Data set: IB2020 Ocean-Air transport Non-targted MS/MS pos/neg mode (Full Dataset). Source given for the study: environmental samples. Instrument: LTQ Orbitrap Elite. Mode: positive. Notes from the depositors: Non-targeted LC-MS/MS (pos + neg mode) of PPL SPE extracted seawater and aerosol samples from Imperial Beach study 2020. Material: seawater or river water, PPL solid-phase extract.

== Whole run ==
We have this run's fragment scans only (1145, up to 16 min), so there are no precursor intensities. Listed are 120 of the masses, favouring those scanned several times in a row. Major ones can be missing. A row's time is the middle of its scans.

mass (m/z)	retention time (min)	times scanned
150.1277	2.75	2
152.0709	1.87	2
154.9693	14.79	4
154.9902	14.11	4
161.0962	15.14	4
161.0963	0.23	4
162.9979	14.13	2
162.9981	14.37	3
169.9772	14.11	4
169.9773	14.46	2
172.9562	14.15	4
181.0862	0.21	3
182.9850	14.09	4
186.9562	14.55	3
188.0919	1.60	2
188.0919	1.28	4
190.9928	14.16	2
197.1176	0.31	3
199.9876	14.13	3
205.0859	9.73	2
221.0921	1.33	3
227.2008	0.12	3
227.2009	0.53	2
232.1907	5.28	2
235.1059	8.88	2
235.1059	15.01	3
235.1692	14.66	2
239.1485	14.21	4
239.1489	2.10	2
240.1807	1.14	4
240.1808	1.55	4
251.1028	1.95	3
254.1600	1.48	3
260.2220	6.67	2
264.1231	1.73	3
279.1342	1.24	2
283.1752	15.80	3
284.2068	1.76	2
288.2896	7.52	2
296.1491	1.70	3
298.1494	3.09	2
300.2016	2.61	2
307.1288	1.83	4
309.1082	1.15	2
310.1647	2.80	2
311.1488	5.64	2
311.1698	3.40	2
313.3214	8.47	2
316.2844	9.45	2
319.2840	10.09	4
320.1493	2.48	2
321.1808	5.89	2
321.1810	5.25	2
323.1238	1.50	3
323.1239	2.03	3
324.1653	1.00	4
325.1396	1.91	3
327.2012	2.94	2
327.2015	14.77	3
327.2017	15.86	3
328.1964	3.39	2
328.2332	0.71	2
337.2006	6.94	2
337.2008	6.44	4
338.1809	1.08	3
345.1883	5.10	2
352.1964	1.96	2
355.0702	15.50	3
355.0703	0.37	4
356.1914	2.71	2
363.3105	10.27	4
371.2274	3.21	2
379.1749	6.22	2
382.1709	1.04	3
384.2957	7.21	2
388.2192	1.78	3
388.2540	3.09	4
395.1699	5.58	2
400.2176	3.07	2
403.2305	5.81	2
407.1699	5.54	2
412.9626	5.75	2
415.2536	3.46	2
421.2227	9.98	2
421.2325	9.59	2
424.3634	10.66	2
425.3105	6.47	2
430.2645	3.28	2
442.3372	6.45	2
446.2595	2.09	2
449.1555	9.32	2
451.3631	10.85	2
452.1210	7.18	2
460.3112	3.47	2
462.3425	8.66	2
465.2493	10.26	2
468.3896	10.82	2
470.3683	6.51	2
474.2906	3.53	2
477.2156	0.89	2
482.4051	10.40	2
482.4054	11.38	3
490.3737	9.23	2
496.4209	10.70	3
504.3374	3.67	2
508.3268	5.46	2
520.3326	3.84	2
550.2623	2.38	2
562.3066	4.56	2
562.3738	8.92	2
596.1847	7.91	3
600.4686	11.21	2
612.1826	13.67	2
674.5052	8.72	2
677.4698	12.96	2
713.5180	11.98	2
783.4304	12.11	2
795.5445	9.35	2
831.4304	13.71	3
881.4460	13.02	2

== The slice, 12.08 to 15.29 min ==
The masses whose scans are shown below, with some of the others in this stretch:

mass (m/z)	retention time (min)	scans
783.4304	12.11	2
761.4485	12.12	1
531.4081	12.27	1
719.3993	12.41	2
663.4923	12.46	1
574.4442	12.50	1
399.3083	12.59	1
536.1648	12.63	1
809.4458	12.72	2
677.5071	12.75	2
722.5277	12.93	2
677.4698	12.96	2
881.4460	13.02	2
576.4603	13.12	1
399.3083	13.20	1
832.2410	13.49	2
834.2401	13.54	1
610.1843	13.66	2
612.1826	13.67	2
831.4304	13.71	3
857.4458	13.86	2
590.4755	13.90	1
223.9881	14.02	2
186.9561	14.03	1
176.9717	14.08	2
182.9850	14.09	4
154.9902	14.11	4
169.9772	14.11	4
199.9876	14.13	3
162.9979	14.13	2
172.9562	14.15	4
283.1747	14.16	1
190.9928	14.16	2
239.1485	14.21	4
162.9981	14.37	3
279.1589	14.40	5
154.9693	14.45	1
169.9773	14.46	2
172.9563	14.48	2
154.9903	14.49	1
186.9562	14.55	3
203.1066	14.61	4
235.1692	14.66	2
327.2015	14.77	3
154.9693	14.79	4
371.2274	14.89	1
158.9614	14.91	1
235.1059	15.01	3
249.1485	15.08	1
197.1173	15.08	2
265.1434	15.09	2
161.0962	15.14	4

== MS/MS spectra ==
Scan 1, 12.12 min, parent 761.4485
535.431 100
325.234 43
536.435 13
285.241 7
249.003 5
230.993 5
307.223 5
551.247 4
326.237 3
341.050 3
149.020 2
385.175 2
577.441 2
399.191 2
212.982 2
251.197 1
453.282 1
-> Peaks explained: 535.431 C31H60NaO5+, 325.234 C17H34NaO4+, 307.223 C17H32NaO3+, 285.241 C17H33O3+, 230.993 C6H8NaO6S+. A weak lead: SQDG 28:0, C37H70O12S, [M+Na]+.

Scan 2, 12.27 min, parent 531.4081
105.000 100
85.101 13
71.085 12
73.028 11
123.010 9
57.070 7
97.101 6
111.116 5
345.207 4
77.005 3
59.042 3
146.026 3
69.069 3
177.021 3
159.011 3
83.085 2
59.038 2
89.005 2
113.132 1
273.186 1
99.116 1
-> Peaks explained: 105.000 C3H5O2S+, 85.101 C6H13+. C30H58O5S, [M+H]+: CCCCCCCCCCCCOC(=O)CCSCCC(=O)OCCCCCCC(O)CCCCC or an isomer (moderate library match). Branching and double-bond position are not determined by this spectrum. (Organic acids and derivatives / Carboxylic acids and derivatives)

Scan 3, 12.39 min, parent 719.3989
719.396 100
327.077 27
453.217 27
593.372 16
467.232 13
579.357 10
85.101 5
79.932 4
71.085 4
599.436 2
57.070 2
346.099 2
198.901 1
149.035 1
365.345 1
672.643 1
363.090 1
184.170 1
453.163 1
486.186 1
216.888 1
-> Small ions: 85.101 C6H13+, 71.085 C5H11+, 57.070 C4H9+. Formula: undetermined. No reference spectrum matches.

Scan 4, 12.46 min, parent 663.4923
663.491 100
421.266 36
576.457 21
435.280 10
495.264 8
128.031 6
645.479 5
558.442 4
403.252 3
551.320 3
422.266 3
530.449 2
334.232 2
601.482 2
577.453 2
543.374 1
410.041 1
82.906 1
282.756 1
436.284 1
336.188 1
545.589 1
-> Neutral losses: H2O to 645.479. Tentatively Topostin D (D640), CCCCCCCCCCCCCC(CC(=O)NCC(=O)NC(CO)C(=O)O)OC(=O)CCCCCCCCCCCC(C)C or a related isomer (C36H68N2O7, [M+Na]+). Likely class: Carboxylic acids and derivatives.

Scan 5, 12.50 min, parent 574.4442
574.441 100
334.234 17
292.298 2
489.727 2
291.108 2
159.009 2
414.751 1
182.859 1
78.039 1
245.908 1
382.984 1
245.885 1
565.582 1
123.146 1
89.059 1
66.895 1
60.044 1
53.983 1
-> Best ion formula, uncertain: C33H61NNaO5+. A better scan would help confirm this.

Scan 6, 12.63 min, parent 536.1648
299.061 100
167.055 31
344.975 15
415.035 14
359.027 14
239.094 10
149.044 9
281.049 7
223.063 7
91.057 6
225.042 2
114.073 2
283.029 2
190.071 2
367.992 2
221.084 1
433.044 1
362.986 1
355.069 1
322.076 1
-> Reads as siloxane background ion.

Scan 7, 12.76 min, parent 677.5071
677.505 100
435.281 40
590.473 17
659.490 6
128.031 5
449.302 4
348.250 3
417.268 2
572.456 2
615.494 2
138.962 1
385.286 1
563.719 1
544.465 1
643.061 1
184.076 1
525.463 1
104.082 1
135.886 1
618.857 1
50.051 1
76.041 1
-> Peaks explained: 590.473 C34H65NNaO5+, 435.281 C22H40N2NaO5+, 128.031 C3H7NNaO3+. Likely formula C37H70N2O7 ([M+Na]+, ion C37H70N2NaO7+). Likely class: Carboxylic acids and derivatives.
Structure candidates for C37H70N2O7 [M+Na]+, most likely first: CC(C)CCCCCCCCCCCC(=O)OC(CCCCCCCCCCCC(C)C)CC(=O)NCC(=O)NC(CO)C(=O)O: 45% | NAGlySer 15:0/17:0, CCCCCCCCCCCCCCC(=O)OC(CCCCCCCC)CCCCCCCC(=O)NCC(=O)NC(CO)C(=O)O: 11% | CCCC(C)CCCCCCCCCC(CC(=O)NCC(=O)NC(CO)C(=O)O)OC(=O)CCCCCCCCCCCC(C)C: 8% | CCCCCCCCCCCCCC(=O)OC(CCCCCCCCC)CCCCCCCC(=O)NCC(=O)NC(CO)C(=O)O: 4% | something else: 32%

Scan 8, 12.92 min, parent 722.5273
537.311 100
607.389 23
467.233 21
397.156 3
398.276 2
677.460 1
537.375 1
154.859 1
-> Best ion formula, uncertain: C45H73NO4P+. Another ion of the same compound would help confirm this.

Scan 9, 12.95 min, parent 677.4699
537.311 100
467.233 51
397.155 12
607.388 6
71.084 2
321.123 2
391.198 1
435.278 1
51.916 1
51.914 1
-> Assigned ions: 537.311 C33H46O4P+, 467.233 C28H36O4P+. Best ion formula, uncertain: C43H66O4P+.
Structure candidates for C43H65O4P [M+H]+, most likely first: CCC(C)(C)c1ccc(OP(=O)(Oc2ccc(C(C)(C)CC)cc2C(C)(C)CC)Oc2ccc(C(C)(C)CC)cc2C(C)(C)CC)cc1 (in silico): 17% | something else: 83%

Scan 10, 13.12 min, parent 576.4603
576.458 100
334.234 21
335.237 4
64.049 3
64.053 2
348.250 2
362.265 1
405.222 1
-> Peaks explained: 348.250 C19H35NNaO3+, 334.234 C18H33NNaO3+. Likely formula C33H63NO5 ([M+Na]+, ion C33H63NNaO5+). Likely class: Carboxylic acids and derivatives.
Structure candidates for C33H63NO5 [M+Na]+, most likely first: Topostin B-553, CCCCCCCCCCCCCC(CC(=O)NCC(=O)O)OC(=O)CCCCCCCCCCCC(C)C: 29% | NAGly 15:0/16:0, CCCCCCCCCCCCCCC(=O)OC(CCCCCCCC)CCCCCCC(=O)NCC(=O)O: 26% | CC(C)CCCCCCCCCCCC(=O)OC(CCCCCCCCCCC(C)C)CC(=O)NCC(=O)O: 8% | CC(C)CCCCCCCCCCCC(CC(=O)NCC(=O)O)OC(=O)CCCCCCCCCCC(C)C: 5% | something else: 32%

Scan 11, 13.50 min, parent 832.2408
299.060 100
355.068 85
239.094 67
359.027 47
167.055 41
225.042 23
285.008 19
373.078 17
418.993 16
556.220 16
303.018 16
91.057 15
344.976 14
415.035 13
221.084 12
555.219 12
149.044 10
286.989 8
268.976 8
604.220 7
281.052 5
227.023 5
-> Reads as siloxane background ion.

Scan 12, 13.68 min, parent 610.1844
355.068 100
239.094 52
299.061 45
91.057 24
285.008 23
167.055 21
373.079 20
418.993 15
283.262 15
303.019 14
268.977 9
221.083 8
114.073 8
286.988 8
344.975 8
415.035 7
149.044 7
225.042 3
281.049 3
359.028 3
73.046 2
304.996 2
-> Reads as siloxane background ion.

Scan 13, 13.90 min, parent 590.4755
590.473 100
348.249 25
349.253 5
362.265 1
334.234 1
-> Likely formula C34H65NO5 ([M+Na]+, ion C34H65NNaO5+). Likely class: Carboxylic acids and derivatives.

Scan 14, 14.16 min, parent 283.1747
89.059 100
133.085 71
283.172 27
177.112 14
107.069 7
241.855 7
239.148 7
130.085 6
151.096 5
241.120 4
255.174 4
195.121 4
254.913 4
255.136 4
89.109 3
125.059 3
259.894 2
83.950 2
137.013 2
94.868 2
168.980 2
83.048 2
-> Fragment formulas: 177.112 C8H17O4+, 133.085 C6H13O3+, 89.059 C4H9O2+. Hexaethylene glycol, C12H26O7, [M+H]+, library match (level 2). SMILES OCCOCCOCCOCCOCCOCCO No standard was run, so an isomer is possible. Compound class: Organic oxygen compounds / Organooxygen compounds.

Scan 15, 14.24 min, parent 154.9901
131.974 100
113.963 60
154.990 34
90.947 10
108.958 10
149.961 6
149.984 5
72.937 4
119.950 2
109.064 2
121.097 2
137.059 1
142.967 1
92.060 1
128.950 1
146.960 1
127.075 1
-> Reads as inorganic or metal-containing ion.

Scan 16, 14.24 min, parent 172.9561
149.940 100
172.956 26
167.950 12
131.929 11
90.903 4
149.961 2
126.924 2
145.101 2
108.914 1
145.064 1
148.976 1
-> Reads as inorganic or metal-containing ion.

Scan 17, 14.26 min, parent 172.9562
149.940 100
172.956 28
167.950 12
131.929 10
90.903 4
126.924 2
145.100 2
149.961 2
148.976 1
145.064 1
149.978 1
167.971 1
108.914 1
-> Reads as inorganic or metal-containing ion.

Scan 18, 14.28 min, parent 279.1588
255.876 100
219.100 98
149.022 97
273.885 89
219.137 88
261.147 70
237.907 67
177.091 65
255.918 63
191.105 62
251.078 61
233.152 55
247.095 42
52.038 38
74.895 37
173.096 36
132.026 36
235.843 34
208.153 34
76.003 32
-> Neutral losses: H2O to 261.147, CH2O2 to 233.152, C2H4O2 to 219.137. Assigned product ions: 261.147 C16H21O3+, 219.137 C14H19O2+, 219.100 C13H15O3+, 149.022 C8H5O3+. Likely formula C16H22O4 ([M+H]+, ion C16H23O4+).

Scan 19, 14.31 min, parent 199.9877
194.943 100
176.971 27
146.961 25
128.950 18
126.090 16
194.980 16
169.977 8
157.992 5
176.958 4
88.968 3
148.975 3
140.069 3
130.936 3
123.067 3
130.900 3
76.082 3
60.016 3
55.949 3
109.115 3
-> Reads as inorganic or metal-containing ion.

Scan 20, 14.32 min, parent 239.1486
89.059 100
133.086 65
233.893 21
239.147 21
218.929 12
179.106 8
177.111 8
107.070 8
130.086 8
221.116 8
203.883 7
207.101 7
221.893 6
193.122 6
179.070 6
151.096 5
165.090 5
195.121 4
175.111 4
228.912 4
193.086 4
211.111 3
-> Assigned ions: 177.111 C8H17O4+, 133.086 C6H13O3+, 107.070 C4H11O3+, 89.059 C4H9O2+. Likely pentaethylene glycol, OCCOCCOCCOCCOCCO (C10H22O6, [M+H]+). Likely class: Organooxygen compounds.
Structure candidates for C10H22O6 [M+H]+, most likely first: pentaethylene glycol, OCCOCCOCCOCCOCCO: 78% | something else: 22%

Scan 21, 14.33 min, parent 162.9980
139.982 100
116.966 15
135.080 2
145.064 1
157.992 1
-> Reads as inorganic or metal-containing ion. A better scan would help confirm this.

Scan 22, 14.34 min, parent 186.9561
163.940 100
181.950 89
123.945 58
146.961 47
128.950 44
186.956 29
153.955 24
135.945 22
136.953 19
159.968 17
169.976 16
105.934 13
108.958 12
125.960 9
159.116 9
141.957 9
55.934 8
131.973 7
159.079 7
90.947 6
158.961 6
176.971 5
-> Reads as inorganic or metal-containing ion.

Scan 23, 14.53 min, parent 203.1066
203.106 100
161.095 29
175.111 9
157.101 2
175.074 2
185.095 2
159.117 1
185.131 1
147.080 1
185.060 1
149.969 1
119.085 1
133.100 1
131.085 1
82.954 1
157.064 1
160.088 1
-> Fragments: 185.095 C13H13O+, 175.111 C12H15O+, 175.074 C11H11O2+, 161.095 C11H13O+, 157.101 C12H13+. The ion is C13H15O2+.

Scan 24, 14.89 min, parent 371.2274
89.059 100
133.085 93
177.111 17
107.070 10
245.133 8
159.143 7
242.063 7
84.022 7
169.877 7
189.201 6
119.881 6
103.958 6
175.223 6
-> Fragment formulas: 177.111 C8H17O4+, 133.085 C6H13O3+, 89.059 C4H9O2+. [M+H]+ of C16H34O9: Octaethylene glycol, OCCOCCOCCOCCOCCOCCOCCOCCO, or an isomer much like it. Likely class: Organooxygen compounds.
Structure candidates for C16H34O9 [M+H]+, most likely first: Octaethylene glycol, OCCOCCOCCOCCOCCOCCOCCOCCO: 45% | something else: 55%

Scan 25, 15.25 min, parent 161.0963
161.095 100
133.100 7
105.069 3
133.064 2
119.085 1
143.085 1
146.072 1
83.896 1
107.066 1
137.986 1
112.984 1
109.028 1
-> Peaks explained: 133.100 C10H13+, 105.069 C8H9+. The ion is C11H13O+.

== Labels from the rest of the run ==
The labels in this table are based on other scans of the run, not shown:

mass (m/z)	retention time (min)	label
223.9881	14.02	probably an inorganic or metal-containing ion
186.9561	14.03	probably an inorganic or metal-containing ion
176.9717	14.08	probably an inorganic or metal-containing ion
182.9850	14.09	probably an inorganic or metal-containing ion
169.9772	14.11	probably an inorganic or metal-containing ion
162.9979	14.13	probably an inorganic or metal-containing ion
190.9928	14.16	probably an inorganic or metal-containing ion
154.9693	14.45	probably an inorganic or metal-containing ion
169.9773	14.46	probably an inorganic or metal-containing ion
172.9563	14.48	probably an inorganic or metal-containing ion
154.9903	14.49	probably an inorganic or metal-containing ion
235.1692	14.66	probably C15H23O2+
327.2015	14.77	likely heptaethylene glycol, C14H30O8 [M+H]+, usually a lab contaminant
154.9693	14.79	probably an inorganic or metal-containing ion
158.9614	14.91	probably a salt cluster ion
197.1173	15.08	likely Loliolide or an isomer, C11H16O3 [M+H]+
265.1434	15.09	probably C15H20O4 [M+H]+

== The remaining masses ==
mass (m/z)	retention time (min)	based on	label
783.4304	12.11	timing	probably [M+2Na-H]+ of the molecule that gives 761.4485 (tentatively SQDG 28:0)
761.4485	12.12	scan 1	tentatively SQDG 28:0, C37H70O12S [M+Na]+
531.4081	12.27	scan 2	tentatively CCCCCCCCCCCCOC(=O)CCSCCC(=O)OCCCCCCC(O)CCCCC or an isomer, C30H58O5S [M+H]+, usually a lab contaminant
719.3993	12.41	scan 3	unknown
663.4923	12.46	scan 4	tentatively Topostin D (D640) or an isomer, C36H68N2O7 [M+Na]+
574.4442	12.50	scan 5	tentatively C33H61NNaO5+
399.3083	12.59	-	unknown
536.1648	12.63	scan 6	probably a siloxane background ion
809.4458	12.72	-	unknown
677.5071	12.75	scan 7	probably C37H70N2O7 [M+Na]+
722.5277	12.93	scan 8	tentatively C45H73NO4P+
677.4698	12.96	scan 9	tentatively C43H66O4P+
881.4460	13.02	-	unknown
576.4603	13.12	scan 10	probably C33H63NO5 [M+Na]+
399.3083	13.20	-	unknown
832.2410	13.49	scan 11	probably a siloxane background ion
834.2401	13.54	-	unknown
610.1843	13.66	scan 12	probably a siloxane background ion
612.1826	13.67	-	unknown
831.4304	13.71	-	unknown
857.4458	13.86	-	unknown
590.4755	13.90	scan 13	probably C34H65NO5 [M+Na]+
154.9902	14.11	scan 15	probably an inorganic or metal-containing ion
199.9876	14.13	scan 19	probably an inorganic or metal-containing ion
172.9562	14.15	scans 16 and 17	probably an inorganic or metal-containing ion
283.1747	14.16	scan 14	putatively Hexaethylene glycol, C12H26O7 [M+H]+, usually a lab contaminant
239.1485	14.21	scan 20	likely pentaethylene glycol, C10H22O6 [M+H]+, usually a lab contaminant
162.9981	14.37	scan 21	probably an inorganic or metal-containing ion
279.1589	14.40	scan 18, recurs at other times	probably C16H22O4 [M+H]+ (perhaps background, or a peak's tail)
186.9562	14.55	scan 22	probably an inorganic or metal-containing ion
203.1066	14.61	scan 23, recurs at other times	C13H15O2+ (perhaps background, or a peak's tail)
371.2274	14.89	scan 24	Octaethylene glycol or an isomer, C16H34O9 [M+H]+, usually a lab contaminant
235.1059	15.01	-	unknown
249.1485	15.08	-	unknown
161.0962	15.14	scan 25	C11H13O+

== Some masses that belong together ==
- At 12.12 min, 2 masses probably come from one molecule, tentatively SQDG 28:0 (C37H70O12S): 761.4485 [M+Na]+ and 783.4304 [M+2Na-H]+.